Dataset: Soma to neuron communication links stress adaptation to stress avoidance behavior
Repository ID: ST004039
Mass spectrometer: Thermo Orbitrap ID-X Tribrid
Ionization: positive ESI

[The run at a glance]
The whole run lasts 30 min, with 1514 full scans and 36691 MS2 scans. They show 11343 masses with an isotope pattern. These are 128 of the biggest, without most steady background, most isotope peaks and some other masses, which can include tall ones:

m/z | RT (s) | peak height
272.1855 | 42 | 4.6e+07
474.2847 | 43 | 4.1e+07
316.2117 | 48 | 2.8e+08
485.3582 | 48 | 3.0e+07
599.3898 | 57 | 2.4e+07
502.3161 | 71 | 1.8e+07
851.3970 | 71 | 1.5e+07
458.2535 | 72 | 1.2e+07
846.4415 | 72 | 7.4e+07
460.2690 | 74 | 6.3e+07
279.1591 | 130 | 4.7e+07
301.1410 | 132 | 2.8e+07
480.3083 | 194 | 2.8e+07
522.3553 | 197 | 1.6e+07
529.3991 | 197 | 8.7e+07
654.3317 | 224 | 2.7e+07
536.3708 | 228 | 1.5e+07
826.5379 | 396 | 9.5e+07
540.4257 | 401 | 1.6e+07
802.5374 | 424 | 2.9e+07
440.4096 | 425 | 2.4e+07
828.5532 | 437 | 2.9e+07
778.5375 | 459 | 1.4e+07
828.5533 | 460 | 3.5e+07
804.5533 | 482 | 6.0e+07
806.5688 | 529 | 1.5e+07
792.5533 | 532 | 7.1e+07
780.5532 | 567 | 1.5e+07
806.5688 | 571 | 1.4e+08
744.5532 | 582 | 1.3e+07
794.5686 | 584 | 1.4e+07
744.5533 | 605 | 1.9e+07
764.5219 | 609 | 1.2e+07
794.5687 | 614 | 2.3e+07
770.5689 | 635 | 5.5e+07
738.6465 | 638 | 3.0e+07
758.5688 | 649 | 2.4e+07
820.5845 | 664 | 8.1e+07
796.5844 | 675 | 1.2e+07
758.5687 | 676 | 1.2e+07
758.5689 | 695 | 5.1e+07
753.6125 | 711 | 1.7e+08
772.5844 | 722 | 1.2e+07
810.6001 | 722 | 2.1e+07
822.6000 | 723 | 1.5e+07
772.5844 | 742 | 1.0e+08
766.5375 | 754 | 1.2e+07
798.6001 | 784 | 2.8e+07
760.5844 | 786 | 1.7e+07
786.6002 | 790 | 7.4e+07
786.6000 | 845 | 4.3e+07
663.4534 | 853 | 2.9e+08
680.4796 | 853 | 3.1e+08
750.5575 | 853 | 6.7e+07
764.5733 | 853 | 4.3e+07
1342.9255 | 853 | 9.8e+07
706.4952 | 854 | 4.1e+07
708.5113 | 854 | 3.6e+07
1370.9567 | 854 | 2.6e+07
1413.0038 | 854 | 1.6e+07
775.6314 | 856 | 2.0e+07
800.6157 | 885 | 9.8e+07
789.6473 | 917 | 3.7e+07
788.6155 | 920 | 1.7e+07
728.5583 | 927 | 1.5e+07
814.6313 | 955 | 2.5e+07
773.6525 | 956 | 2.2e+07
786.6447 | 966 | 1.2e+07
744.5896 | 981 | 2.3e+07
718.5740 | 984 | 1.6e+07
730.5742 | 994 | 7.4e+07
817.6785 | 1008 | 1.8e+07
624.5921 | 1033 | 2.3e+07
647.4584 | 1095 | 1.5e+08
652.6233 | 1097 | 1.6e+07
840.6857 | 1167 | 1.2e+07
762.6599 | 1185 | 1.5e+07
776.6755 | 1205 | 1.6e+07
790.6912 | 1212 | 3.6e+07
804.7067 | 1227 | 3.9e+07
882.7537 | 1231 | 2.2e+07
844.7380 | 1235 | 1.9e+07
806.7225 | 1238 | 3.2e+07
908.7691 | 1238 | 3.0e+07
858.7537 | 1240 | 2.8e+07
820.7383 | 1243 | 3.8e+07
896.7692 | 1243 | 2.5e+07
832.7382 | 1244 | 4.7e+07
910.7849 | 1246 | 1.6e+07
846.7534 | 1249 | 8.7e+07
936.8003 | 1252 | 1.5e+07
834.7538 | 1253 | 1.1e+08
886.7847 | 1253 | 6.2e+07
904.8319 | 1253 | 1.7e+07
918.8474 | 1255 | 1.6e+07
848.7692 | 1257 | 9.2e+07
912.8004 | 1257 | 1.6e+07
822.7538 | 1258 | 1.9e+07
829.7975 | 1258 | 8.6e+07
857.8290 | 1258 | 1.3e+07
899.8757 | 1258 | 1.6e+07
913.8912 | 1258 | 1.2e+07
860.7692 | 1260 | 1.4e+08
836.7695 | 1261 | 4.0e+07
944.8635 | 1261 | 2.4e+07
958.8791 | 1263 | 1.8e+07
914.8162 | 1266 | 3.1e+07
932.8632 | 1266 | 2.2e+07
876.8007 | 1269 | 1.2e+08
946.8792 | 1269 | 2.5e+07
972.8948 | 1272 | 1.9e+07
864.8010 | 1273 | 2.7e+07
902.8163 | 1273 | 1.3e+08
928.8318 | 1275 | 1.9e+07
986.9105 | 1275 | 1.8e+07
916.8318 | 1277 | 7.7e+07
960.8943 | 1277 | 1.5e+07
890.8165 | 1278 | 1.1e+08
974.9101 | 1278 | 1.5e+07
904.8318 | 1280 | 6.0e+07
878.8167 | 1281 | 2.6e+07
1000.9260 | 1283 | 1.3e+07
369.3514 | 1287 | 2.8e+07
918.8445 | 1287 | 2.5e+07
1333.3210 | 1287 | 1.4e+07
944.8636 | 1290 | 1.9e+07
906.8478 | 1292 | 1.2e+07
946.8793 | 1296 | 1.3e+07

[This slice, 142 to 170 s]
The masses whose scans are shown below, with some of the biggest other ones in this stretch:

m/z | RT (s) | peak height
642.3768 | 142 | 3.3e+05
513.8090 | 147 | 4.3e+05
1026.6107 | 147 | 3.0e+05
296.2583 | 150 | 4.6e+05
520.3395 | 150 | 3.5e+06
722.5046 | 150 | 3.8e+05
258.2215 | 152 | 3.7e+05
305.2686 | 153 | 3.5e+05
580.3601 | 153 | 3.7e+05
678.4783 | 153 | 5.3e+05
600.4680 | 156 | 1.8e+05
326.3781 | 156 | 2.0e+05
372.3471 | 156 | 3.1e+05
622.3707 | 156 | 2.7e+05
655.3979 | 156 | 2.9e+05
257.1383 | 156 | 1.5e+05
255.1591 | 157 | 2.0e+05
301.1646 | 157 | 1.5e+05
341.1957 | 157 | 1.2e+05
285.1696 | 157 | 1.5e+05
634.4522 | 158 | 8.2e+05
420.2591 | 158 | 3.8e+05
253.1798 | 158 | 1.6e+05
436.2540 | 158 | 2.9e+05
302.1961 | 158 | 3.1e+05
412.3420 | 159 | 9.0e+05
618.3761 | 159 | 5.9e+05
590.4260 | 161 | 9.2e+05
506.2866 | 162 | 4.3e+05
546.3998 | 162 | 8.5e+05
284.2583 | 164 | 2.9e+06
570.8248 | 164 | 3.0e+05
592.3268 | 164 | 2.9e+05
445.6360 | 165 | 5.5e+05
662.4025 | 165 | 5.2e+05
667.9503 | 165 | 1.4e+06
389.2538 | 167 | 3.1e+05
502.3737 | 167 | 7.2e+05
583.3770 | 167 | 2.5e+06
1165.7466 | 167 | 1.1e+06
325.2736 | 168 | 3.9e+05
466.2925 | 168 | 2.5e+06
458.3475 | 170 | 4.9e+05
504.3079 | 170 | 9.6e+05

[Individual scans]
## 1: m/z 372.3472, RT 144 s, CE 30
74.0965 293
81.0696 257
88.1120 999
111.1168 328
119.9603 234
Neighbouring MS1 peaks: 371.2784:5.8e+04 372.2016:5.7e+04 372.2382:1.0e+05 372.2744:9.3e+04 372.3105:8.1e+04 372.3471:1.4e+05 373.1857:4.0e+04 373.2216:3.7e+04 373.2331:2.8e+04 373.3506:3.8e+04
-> Composition C22H46NO3+; not identified further.
Peak formulas, by exact mass:
  111.1168 C8H15+
  88.1120 C5H14N+
  81.0696 C6H9+
  74.0965 C4H12N+

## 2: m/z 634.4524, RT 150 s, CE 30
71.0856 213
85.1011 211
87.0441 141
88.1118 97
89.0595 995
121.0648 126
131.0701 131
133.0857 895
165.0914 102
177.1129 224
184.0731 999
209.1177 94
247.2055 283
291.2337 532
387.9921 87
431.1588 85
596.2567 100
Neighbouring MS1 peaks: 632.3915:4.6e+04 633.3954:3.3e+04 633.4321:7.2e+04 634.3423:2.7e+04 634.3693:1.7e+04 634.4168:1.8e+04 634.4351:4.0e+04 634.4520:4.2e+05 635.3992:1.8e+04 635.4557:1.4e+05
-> By mass alone: 133.0857 C6H13O3+, 131.0701 C6H11O3+, 121.0648 C8H9O+, 89.0595 C4H9O2+, 88.1118 C5H14N+, 87.0441 C4H7O2+, 85.1011 C6H13+, 71.0856 C5H11+. Commonly read as 133.0857 (polyethylene glycol unit), 89.0595 (polyethylene glycol unit), though other structures fit.

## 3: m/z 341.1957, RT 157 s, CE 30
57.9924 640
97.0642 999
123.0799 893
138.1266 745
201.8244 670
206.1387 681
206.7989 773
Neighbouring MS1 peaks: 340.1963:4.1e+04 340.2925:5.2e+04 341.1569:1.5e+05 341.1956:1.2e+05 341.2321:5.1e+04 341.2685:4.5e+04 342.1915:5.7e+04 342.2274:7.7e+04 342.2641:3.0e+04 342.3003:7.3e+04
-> Ion formula probably C18H29O6+. A better scan would help confirm this. Some main peaks are unassigned, so the spectrum may be mixed. The spectrum may be mixed.

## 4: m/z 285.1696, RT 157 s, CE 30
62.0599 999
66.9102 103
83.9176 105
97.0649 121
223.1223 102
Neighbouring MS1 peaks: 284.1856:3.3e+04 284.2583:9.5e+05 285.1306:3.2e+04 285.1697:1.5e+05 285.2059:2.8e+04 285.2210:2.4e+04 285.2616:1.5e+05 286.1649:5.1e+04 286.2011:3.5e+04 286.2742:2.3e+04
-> Composition C15H25O5+; not identified further. Another ion of the same compound would help confirm this. Some main peaks are unassigned, so the spectrum may be mixed. The spectrum may be mixed.

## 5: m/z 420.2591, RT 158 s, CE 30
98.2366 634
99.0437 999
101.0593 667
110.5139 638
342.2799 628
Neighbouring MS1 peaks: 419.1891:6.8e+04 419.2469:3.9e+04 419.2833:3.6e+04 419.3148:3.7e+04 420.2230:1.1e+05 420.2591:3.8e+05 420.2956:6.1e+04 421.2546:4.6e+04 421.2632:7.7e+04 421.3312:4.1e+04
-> Ion formula probably C20H38NO8+. A better scan would help confirm this. Some main peaks are unassigned, so the spectrum may be mixed.

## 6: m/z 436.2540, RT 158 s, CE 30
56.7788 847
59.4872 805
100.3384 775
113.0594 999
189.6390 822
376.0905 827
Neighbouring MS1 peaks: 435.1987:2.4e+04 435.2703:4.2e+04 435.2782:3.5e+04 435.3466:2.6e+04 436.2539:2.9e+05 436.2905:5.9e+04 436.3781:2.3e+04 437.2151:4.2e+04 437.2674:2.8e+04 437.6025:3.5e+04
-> Ion formula probably C20H38NO9+. Another ion of the same compound would help confirm this. Some main peaks are unassigned, so the spectrum may be mixed.

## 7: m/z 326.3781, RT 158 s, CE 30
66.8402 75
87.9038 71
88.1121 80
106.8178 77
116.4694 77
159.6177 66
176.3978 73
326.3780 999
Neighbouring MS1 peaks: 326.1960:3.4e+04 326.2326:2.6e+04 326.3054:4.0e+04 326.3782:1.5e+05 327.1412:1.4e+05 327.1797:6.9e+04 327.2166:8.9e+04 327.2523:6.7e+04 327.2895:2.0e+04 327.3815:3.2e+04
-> Ion formula probably C22H48N+. A better scan would help confirm this. The spectrum may be mixed.

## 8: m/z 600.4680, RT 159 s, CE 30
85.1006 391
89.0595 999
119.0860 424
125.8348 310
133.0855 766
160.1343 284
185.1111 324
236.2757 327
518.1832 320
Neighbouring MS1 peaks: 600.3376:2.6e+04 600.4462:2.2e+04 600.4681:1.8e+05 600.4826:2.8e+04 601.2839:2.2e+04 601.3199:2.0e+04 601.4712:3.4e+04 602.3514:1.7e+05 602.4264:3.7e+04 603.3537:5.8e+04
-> [M+NH4]+ of C30H62O10; a weak lead is Polidocanol, CCCCCCCCCCCCOCCOCCOCCOCCOCCOCCOCCOCCOCCO or something close to it.
Peak formulas, by exact mass:
  133.0855 C6H13O3+
  119.0860 C9H11+
  89.0595 C4H9O2+
  85.1006 C6H13+

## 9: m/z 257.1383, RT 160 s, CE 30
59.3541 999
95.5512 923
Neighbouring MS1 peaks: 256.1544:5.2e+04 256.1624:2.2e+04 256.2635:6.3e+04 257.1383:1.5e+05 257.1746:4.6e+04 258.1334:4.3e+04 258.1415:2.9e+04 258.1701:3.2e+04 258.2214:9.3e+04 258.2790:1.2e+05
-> Ion formula probably C13H21O5+. Another ion of the same compound would help confirm this.

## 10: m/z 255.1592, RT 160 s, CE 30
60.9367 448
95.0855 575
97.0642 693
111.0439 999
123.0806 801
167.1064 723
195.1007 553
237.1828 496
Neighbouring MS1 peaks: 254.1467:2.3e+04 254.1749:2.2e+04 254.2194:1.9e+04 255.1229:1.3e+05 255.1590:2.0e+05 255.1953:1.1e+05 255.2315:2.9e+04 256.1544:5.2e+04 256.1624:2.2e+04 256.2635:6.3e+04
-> Ion formula probably C14H23O4+. A better scan would help confirm this. The spectrum may be mixed.
Peak formulas, by exact mass:
  195.1007 C11H15O3+
  167.1064 C10H15O2+
  123.0806 C8H11O+
  111.0439 C6H7O2+
  97.0642 C6H9O+
  95.0855 C7H11+

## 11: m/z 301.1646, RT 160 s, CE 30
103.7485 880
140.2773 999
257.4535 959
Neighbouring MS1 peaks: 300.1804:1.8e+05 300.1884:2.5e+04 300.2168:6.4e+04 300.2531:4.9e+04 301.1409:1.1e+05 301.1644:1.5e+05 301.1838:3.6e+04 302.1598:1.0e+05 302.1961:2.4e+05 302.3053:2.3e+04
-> Ion formula probably C15H25O6+. Another ion of the same compound would help confirm this. Some main peaks are unassigned, so the spectrum may be mixed. The spectrum may be mixed.

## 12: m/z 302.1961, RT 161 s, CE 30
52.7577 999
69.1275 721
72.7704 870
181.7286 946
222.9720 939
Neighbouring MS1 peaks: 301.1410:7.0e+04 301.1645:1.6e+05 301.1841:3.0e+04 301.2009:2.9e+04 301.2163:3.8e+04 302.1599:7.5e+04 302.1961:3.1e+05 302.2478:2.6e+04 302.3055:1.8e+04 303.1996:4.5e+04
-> Ion formula probably C15H28NO5+. A better scan would help confirm this. Some main peaks are unassigned, so the spectrum may be mixed.

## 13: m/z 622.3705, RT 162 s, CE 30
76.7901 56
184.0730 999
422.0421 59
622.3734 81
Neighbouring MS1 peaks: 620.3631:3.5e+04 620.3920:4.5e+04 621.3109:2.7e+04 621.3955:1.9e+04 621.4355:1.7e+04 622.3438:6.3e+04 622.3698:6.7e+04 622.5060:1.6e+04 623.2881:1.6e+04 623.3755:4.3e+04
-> Tentatively the lipid PC 22:2;O2 (C30H56NO10P, [M+H]+). A better scan would help confirm this. The spectrum may be mixed.
Peak formulas, by exact mass:
  622.3734 C30H57NO10P+ precursor
  184.0730 C5H15NO4P+

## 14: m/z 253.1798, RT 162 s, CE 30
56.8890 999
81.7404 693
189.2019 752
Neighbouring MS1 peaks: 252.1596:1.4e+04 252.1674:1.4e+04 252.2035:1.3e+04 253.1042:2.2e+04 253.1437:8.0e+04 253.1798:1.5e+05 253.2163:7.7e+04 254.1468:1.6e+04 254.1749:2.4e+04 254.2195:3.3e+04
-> Ion formula probably C15H25O3+. A better scan would help confirm this. Some main peaks are unassigned, so the spectrum may be mixed. The spectrum may be mixed.

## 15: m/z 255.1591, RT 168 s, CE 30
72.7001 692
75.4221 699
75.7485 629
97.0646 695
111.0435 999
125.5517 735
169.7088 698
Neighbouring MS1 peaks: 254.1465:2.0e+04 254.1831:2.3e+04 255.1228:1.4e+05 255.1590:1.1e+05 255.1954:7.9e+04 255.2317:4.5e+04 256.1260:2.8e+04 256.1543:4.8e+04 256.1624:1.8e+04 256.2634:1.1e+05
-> Composition C14H23O4+; not identified further. A better scan would help confirm this. Some main peaks are unassigned, so the spectrum may be mixed. The spectrum may be mixed.

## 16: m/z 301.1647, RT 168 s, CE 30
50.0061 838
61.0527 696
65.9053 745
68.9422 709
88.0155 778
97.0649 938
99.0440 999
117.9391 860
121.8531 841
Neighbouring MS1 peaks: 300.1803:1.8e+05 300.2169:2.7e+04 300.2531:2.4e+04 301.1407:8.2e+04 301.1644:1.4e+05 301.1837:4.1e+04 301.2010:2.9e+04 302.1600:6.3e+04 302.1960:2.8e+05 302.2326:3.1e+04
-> Composition C15H25O6+; not identified further. Another ion of the same compound would help confirm this. Some main peaks are unassigned, so the spectrum may be mixed. The spectrum may be mixed.

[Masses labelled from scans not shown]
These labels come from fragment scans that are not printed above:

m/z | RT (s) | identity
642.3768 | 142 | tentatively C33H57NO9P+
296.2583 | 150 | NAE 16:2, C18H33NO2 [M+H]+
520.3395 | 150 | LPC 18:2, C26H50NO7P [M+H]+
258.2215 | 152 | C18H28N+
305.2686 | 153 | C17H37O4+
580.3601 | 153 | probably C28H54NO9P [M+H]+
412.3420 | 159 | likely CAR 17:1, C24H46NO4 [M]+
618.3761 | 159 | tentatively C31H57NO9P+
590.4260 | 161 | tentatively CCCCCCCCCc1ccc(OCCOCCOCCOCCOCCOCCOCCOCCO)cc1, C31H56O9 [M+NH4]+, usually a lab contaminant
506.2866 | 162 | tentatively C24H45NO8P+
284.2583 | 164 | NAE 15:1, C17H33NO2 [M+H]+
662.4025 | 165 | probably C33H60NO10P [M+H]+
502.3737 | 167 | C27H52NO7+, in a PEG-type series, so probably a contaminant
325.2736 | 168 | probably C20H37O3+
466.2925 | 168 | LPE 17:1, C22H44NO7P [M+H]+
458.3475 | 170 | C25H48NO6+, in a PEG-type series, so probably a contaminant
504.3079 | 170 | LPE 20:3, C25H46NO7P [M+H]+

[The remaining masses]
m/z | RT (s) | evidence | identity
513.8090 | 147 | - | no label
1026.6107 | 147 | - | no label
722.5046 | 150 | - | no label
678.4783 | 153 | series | likely a PEG-type polymer or detergent, one of a series with steps of C2H4O
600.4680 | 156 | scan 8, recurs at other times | tentatively Polidocanol or an isomer, C30H62O10 [M+NH4]+, usually a lab contaminant (perhaps background, or a peak's tail)
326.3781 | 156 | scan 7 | tentatively C22H48N+ (the spectrum may be mixed)
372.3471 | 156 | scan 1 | C22H46NO3+
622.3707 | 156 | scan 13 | tentatively PC 22:2;O2, C30H56NO10P [M+H]+ (the spectrum may be mixed)
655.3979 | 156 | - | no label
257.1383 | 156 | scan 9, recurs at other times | tentatively C13H21O5+ (perhaps background, or a peak's tail)
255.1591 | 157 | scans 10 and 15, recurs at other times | tentatively C14H23O4+ (the spectrum may be mixed) (perhaps background, or a peak's tail)
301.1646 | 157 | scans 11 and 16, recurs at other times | tentatively C15H25O6+ (the spectrum may be mixed) (perhaps background, or a peak's tail)
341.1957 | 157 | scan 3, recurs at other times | tentatively C18H29O6+ (the spectrum may be mixed) (perhaps background, or a peak's tail)
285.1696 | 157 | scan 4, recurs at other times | probably C15H25O5+ (the spectrum may be mixed) (perhaps background, or a peak's tail)
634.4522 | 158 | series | likely a PEG-type polymer or detergent, one of a series with steps of C2H4O
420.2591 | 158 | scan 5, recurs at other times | tentatively C20H38NO8+ (the spectrum may be mixed) (perhaps background, or a peak's tail)
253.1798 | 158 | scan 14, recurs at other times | tentatively C15H25O3+ (the spectrum may be mixed) (perhaps background, or a peak's tail)
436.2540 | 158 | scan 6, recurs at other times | tentatively C20H38NO9+ (the spectrum may be mixed) (perhaps background, or a peak's tail)
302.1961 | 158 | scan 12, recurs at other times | tentatively C15H28NO5+ (the spectrum may be mixed) (perhaps background, or a peak's tail)
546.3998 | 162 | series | likely a PEG-type polymer or detergent, one of a series with steps of C2H4O
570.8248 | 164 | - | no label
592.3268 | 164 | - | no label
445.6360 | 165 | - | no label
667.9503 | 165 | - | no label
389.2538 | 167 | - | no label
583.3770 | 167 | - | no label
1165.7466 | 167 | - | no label